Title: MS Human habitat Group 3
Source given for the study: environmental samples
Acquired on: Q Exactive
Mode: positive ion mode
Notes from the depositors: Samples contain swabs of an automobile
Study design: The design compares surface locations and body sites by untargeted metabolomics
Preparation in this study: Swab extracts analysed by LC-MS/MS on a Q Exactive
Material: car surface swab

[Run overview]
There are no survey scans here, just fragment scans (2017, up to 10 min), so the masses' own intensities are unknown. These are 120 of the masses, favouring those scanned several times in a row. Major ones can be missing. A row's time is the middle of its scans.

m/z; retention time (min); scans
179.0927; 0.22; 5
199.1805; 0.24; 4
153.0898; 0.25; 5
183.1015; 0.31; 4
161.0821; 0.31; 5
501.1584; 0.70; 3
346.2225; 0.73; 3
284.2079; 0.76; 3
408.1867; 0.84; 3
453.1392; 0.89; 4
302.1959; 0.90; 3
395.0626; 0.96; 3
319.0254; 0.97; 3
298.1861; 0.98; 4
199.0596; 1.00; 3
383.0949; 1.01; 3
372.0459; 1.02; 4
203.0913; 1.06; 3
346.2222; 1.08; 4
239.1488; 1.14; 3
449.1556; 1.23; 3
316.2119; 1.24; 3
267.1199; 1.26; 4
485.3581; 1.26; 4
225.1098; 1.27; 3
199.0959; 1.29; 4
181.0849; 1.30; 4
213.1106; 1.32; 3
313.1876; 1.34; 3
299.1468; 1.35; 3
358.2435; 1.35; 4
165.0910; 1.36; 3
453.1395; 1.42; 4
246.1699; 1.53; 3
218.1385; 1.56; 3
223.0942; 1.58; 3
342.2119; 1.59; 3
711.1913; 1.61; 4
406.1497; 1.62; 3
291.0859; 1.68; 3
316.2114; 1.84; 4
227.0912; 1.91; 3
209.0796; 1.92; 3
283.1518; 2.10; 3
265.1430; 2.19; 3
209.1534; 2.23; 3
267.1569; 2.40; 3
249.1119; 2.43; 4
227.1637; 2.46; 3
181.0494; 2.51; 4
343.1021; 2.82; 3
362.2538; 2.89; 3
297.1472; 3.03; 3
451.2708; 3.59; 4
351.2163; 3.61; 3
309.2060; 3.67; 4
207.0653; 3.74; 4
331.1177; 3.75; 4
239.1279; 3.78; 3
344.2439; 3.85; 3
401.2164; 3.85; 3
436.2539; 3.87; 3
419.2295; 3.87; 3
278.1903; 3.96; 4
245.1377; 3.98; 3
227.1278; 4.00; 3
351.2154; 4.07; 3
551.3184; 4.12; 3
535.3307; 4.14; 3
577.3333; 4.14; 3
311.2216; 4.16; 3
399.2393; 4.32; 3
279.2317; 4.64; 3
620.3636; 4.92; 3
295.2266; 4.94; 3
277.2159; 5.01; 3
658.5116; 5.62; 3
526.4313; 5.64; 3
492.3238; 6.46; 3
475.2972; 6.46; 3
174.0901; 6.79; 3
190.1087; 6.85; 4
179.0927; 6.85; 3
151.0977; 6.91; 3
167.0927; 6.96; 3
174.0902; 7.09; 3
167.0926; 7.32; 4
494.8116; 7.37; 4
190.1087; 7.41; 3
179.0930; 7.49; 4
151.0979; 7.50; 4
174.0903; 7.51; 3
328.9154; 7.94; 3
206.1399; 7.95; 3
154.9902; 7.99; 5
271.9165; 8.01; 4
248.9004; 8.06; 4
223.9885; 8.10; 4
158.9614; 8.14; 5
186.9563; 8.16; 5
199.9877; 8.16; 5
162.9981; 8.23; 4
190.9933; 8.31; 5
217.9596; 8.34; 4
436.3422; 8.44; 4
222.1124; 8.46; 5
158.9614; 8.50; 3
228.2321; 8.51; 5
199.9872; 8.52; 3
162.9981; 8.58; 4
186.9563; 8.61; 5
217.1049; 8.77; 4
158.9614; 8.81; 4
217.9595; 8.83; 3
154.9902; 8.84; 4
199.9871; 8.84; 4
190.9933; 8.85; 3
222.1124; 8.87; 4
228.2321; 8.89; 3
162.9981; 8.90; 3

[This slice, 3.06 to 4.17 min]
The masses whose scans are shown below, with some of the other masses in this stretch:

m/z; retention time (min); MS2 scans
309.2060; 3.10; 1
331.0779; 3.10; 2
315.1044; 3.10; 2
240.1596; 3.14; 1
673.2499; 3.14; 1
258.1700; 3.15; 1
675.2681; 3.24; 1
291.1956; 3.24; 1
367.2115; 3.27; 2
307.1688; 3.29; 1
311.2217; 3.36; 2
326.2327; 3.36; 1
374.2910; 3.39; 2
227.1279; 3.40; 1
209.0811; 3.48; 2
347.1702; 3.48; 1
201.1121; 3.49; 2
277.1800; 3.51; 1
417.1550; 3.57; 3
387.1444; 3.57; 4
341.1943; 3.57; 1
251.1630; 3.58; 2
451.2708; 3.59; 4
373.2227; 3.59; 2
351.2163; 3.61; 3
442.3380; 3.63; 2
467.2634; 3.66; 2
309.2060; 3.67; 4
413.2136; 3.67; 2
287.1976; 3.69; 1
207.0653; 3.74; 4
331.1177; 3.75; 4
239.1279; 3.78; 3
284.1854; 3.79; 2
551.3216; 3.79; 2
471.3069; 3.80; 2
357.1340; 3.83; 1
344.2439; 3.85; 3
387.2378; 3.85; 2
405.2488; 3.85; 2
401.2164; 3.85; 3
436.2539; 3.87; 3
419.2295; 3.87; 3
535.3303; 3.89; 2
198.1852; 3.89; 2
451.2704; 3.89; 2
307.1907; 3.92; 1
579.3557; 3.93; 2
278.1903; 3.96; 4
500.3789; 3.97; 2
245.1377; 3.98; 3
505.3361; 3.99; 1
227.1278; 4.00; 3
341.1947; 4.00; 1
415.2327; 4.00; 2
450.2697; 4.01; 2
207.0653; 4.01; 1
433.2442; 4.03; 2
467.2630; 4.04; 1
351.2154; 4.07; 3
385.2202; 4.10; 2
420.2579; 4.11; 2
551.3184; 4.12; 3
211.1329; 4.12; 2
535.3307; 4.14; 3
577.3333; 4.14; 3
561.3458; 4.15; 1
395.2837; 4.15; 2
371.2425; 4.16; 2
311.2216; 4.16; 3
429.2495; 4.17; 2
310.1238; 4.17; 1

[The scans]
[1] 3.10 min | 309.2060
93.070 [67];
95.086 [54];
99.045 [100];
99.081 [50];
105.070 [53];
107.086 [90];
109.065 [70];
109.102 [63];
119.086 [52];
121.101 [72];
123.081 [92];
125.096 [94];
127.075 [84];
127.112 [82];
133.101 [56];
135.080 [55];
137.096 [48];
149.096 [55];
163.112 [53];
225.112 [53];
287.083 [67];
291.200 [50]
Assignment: The ion is C18H29O4+. Confidence 1.00.

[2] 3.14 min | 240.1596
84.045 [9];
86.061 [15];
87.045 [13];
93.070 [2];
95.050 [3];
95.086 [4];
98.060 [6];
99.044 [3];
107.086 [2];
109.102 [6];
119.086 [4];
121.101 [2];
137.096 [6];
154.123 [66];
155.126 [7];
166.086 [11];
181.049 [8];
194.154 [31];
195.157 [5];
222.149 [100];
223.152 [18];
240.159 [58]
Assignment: The ion is C13H22NO3+. Confidence 1.00.

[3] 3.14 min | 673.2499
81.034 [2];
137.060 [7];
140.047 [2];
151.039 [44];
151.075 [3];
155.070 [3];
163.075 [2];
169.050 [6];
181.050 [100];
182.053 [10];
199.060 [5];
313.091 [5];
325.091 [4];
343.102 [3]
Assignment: The ion is C34H41O14+. Confidence 0.97.

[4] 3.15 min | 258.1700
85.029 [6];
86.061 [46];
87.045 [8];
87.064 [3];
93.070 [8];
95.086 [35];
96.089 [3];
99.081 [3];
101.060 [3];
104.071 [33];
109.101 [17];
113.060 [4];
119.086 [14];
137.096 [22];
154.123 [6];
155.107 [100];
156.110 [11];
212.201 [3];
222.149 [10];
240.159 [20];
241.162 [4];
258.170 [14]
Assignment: Ion C13H24NO4+, likely [M+H]+ of C13H23NO4; structure open. Confidence 0.89.

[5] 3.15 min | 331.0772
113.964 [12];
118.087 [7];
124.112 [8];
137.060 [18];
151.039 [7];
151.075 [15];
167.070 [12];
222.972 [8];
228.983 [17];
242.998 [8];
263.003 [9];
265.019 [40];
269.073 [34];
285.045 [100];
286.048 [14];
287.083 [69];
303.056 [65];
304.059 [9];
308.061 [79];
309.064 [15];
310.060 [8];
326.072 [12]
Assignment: Small ions: 124.112 C8H14N+, 118.087 C5H12NO2+. Formula: undetermined. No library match.

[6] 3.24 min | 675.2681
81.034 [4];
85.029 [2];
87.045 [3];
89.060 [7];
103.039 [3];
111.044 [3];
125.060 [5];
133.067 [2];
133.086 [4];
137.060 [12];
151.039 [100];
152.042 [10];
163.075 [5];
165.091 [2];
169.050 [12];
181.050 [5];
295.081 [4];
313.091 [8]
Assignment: Tentatively COc1cc(CC(CO)C(CO)Cc2ccc(OC3OC(COC(=O)c4ccc(O)c(OC)c4)C(O)C(O)C3O)c(OC)c2)ccc1O or a related isomer (C34H42O14, [M+H]+). Confidence 0.52.
Structure candidates for C34H42O14 [M+H]+, most likely first: 41% COc1cc(CC(CO)C(CO)Cc2ccc(OC3OC(COC(=O)c4ccc(O)c(OC)c4)C(O)C(O)C3O)c(OC)c2)ccc1O; 59% not listed

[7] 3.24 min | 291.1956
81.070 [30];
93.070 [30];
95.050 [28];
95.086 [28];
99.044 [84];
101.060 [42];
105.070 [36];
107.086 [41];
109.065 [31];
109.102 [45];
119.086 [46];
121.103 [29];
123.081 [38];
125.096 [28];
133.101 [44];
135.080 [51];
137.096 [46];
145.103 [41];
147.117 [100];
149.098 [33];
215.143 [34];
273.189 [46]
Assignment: Ion C18H27O3+, likely [M+H]+ of C18H26O3; structure open. Confidence 0.78.

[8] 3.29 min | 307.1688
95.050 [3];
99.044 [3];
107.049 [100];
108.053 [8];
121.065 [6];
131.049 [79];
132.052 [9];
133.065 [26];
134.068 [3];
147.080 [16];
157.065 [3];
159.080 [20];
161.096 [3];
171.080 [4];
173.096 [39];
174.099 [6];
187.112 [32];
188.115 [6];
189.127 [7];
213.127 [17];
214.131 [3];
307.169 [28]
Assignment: The ion is C21H23O2+. Confidence 0.98.

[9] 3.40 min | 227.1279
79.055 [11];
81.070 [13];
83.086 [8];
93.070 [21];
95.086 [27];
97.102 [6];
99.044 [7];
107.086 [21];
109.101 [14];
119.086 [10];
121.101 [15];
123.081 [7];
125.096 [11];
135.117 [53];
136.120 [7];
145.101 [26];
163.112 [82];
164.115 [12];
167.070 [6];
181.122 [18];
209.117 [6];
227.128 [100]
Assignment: The ion is C12H19O4+. Confidence 1.00.

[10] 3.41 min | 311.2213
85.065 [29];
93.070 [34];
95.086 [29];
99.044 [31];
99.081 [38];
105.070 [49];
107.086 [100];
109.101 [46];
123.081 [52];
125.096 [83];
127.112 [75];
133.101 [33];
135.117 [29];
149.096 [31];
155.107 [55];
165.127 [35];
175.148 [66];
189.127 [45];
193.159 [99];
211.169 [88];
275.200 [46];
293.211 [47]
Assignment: The ion is C18H31O4+. Confidence 1.00.

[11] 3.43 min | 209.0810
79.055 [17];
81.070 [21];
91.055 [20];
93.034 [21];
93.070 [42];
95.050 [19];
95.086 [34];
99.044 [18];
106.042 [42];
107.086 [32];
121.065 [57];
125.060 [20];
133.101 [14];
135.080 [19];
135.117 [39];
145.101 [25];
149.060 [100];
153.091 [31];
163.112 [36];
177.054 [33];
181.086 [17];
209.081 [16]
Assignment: The ion is C11H13O4+. Confidence 1.00.

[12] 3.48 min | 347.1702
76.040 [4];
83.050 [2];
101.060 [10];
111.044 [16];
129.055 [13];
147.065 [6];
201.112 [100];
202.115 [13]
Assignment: Mass differences fit C6H10O4 to 201.112. Ion C16H27O8+, likely [M+H]+ of C16H26O8; structure open. Confidence 0.89.
Structure candidates for C16H26O8 [M+H]+, most likely first: 46% 6-[4-(5-carboxypentanoyloxy)butoxy]-6-oxohexanoic acid, O=C(O)CCCCC(=O)OCCCCOC(=O)CCCCC(=O)O; 15% 6-[3-(5-carboxypentanoyloxy)butoxy]-6-oxohexanoic acid, CC(CCOC(=O)CCCCC(=O)O)OC(=O)CCCCC(=O)O; 5% CC(COC(=O)CCCCC(=O)O)COC(=O)CCCCC(=O)O; 34% not listed

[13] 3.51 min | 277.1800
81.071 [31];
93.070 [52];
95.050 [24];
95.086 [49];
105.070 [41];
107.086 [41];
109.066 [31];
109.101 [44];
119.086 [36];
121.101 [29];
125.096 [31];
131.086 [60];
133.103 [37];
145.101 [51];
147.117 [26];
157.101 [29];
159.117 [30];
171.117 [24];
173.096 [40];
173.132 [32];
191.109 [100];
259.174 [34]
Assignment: The ion is C17H25O3+. Confidence 0.99.

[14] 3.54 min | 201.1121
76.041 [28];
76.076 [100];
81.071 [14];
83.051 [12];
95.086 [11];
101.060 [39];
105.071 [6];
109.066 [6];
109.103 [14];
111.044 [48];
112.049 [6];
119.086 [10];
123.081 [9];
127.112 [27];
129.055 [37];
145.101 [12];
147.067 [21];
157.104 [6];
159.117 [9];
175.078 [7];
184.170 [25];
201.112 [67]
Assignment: Mass differences fit C2H2O3 to 127.112. Best ion formula, uncertain: C10H17O4+.

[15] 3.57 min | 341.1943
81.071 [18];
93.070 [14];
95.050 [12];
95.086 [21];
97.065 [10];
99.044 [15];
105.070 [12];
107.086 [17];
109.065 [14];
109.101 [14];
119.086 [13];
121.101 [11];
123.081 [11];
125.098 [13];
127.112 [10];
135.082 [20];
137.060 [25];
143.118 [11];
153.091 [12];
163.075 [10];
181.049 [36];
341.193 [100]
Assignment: Small ions: 109.065 C7H9O+, 107.086 C8H11+, 99.044 C5H7O2+, 95.086 C7H11+, 81.071 C6H9+. Candidate ion formulas, none certain: C18H29O6+ 0.14. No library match. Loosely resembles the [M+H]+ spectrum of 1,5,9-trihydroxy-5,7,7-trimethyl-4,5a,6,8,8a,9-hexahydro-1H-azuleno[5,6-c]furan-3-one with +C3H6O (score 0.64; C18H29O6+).

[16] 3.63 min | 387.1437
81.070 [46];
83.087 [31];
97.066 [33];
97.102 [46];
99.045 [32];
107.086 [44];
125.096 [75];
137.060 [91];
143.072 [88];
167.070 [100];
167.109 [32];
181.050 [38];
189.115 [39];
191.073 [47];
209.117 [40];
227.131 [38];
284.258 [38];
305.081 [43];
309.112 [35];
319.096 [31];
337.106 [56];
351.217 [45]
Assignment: Small ions: 107.086 C8H11+, 99.045 C5H7O2+, 97.102 C7H13+, 81.070 C6H9+. Formula: undetermined. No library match.

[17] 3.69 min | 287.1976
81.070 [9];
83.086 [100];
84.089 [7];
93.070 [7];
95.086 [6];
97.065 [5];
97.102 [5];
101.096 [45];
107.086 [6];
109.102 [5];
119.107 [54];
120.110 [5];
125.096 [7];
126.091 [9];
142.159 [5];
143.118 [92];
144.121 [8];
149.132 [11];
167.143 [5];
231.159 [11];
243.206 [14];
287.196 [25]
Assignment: Ion C14H27N2O4+, likely [M+H]+ of C14H26N2O4; structure open. Confidence 0.71.

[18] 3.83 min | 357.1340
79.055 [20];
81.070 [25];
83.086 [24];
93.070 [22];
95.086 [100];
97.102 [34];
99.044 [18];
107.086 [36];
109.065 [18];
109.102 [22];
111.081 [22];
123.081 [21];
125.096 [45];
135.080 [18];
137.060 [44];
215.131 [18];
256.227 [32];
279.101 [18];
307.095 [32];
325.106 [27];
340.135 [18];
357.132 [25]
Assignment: Ion C20H21O6+, likely [M+H]+ of C20H20O6; structure open. Confidence 0.74.
Structure candidates for C20H20O6 [M+H]+, most likely first: 21% Pluviatilol, COc1cc(C2OCC3C(c4ccc5c(c4)OCO5)OCC23)ccc1O; 18% Conidendrin, COc1cc(C2c3cc(O)c(OC)cc3CC3C(=O)OCC32)ccc1O; 9% Balanophonin, COc1cc(C2Oc3c(OC)cc(C=CC=O)cc3C2CO)ccc1O; 5% Pluviatolide, COc1cc(CC2C(=O)OCC2Cc2ccc3c(c2)OCO3)ccc1O; 4% Cubebin, OC1OCC(Cc2ccc3c(c2)OCO3)C1Cc1ccc2c(c1)OCO2; 43% not listed

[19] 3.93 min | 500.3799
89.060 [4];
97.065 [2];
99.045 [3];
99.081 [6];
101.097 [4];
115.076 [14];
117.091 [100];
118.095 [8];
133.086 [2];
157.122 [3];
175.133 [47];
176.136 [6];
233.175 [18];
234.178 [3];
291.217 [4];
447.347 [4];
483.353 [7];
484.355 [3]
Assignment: Likely PPG (8), CC(O)COC(C)COC(C)COC(C)COC(C)COC(C)COC(C)COC(C)CO (C24H50O9, [M+NH4]+). Confidence 0.76.
Structure candidates for C24H50O9 [M+NH4]+, most likely first: 76% PPG (8), CC(O)COC(C)COC(C)COC(C)COC(C)COC(C)COC(C)COC(C)CO; 5% OCCCOCCCOCCCOCCCOCCCOCCCOCCCOCCCO; 4% CC(O)COC(C)COC(C)COC(C)COCC(C)OCC(C)OCC(C)OCC(C)O; 15% not listed

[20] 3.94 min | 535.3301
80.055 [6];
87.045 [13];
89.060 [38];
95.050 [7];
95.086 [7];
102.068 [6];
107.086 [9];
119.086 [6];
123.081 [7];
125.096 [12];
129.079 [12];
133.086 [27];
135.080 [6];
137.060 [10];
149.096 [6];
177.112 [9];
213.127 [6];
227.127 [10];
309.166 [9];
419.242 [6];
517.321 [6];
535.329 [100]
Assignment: Mass differences fit H2O to 517.321. Small ions: 125.096 C8H13O+, 123.081 C8H11O+, 107.086 C8H11+, 89.060 C4H9O2+, 87.045 C4H7O2+. Formula: undetermined. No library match.

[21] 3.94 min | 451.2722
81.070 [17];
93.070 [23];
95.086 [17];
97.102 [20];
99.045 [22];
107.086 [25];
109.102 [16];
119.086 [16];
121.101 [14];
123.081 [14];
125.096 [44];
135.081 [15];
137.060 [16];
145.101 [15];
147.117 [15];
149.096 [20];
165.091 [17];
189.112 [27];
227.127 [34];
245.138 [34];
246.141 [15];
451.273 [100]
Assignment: Best ion formula, uncertain: C21H40NO9+.

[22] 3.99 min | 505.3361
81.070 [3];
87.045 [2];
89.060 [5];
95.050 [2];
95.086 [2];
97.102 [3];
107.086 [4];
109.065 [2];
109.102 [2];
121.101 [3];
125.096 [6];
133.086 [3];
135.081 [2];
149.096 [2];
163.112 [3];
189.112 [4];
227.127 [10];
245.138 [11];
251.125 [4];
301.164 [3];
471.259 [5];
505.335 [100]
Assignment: Comes out with scan 19, and together they fit one molecule, C24H50O9, as [M+NH4]+ there and [M+Na]+ here. Tentatively PPG (8), CC(O)COC(C)COC(C)COC(C)COC(C)COC(C)COC(C)COC(C)CO or a related isomer (C24H50O9, [M+Na]+). This ion alone may not settle the call. Confidence 0.52.

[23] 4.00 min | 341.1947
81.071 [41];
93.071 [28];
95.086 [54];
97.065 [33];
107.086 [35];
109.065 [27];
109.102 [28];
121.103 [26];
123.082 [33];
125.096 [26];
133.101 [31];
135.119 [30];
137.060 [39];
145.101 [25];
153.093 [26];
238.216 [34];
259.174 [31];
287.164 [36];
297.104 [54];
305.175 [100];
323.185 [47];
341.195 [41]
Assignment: Mass differences fit H2O to 323.185, 2 H2O to 305.175, 3 H2O to 287.164. Ion C18H29O6+, likely [M+H]+ of C18H28O6; structure open. Confidence 0.78.

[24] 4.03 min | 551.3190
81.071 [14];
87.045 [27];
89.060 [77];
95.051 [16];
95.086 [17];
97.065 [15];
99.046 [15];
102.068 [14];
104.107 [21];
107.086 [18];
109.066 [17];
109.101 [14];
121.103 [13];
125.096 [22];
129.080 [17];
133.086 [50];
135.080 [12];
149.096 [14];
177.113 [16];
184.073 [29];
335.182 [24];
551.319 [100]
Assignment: Small ions: 125.096 C8H13O+, 107.086 C8H11+, 104.107 C5H14NO+, 89.060 C4H9O2+, 87.045 C4H7O2+. Formula: undetermined. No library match.

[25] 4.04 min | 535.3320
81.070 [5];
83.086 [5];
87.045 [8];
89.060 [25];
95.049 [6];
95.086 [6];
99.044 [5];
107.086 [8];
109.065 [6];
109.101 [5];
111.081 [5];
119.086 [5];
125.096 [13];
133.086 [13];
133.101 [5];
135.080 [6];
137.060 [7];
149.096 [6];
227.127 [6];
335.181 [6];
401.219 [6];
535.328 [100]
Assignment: Small ions: 125.096 C8H13O+, 109.065 C7H9O+, 107.086 C8H11+, 89.060 C4H9O2+, 87.045 C4H7O2+. Formula: undetermined. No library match.

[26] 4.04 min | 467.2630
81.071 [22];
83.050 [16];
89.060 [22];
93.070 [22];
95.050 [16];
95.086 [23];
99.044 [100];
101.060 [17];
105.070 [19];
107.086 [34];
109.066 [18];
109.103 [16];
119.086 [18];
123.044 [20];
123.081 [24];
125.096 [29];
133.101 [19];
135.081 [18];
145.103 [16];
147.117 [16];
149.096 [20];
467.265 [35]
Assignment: Small ions: 125.096 C8H13O+, 123.081 C8H11O+, 107.086 C8H11+, 99.044 C5H7O2+, 95.086 C7H11+. Candidate ion formulas, none certain: C25H39O8+ 0.64. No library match. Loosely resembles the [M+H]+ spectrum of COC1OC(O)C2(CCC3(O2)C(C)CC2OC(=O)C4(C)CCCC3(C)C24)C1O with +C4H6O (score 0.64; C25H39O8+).

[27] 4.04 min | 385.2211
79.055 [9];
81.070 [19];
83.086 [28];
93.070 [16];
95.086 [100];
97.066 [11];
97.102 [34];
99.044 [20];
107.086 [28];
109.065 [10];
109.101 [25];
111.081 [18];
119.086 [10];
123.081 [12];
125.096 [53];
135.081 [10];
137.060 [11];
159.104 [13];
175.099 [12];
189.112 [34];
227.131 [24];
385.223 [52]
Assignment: Best ion formula, uncertain: C20H33O7+. This ion alone may not settle the call. Confidence 0.71.

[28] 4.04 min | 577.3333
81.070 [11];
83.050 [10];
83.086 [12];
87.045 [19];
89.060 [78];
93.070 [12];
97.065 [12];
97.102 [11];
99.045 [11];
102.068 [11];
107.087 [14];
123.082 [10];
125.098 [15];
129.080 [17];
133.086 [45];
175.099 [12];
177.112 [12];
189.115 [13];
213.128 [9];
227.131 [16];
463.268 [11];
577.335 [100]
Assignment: Small ions: 97.065 C6H9O+, 93.070 C7H9+, 89.060 C4H9O2+, 87.045 C4H7O2+, 83.086 C6H11+. Formula: undetermined. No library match.

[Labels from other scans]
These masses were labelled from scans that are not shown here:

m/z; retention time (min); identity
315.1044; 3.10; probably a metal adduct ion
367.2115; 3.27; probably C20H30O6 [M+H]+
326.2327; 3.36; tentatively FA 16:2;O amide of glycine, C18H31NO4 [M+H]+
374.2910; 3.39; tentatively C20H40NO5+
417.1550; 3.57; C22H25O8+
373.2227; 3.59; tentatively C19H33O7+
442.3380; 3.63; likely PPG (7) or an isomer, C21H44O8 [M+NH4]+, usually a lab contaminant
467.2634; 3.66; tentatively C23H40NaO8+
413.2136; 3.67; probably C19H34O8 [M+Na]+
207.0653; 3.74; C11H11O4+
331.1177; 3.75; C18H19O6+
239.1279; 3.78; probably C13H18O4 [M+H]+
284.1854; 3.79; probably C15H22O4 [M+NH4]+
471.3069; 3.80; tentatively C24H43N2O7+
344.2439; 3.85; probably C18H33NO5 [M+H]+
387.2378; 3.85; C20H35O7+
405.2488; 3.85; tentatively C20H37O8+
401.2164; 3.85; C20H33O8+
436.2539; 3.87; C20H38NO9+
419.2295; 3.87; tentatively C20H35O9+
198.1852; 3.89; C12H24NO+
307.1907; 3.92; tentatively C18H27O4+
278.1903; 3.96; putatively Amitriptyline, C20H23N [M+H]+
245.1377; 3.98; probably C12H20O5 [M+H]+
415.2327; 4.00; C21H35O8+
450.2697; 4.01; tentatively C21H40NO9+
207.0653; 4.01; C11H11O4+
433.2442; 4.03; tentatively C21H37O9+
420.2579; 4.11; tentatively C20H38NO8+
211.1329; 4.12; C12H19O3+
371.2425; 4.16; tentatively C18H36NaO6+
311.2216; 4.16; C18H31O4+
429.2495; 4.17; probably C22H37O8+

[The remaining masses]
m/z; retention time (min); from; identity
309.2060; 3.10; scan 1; C18H29O4+
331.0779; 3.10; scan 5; unknown
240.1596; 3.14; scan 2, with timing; probably [M+H-H2O]+ of the molecule that gives 258.1700 (C13H23NO4)
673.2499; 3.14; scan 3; C34H41O14+
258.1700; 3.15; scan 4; probably C13H23NO4 [M+H]+
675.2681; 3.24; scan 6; tentatively COc1cc(CC(CO)C(CO)Cc2ccc(OC3OC(COC(=O)c4ccc(O)c(OC)c4)C(O)C(O)C3O)c(OC)c2)ccc1O or an isomer, C34H42O14 [M+H]+
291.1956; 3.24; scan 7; probably C18H26O3 [M+H]+
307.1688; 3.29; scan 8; C21H23O2+
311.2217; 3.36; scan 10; C18H31O4+
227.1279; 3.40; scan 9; C12H19O4+
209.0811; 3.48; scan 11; C11H13O4+
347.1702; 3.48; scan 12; probably C16H26O8 [M+H]+
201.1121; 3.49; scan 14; tentatively C10H17O4+
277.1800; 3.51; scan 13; C17H25O3+
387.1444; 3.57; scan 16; unknown
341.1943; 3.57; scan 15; unknown
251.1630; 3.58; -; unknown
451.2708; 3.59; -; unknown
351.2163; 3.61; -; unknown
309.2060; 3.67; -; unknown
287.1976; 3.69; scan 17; probably C14H26N2O4 [M+H]+
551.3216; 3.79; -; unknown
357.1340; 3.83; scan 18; probably C20H20O6 [M+H]+
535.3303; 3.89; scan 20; unknown
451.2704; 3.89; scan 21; perhaps an isotope peak of C21H40NO9+
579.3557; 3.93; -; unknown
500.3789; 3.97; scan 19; likely PPG (8), C24H50O9 [M+NH4]+, usually a lab contaminant
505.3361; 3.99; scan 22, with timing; probably [M+Na]+ of the molecule that gives 500.3789 (likely PPG (8)), usually a lab contaminant
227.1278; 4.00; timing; probably [M+H-H2O]+ of the molecule that gives 245.1377 (C12H20O5)
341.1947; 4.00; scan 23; probably C18H28O6 [M+H]+
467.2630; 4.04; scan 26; unknown
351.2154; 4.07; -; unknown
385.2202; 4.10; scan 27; tentatively C20H33O7+
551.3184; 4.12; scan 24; unknown
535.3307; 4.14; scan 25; unknown
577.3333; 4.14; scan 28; unknown
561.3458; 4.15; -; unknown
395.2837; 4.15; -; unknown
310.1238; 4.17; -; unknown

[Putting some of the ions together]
- At 3.15 min, 2 masses probably come from one molecule, C13H23NO4: 258.1700 [M+H]+ and 240.1596 [M+H-H2O]+.
- At 3.97 min, 2 masses probably come from one molecule, likely PPG (8) (C24H50O9), usually a lab contaminant: 500.3789 [M+NH4]+ and 505.3361 [M+Na]+.
- At 3.98 min, 2 masses probably come from one molecule, C12H20O5: 245.1377 [M+H]+ and 227.1278 [M+H-H2O]+.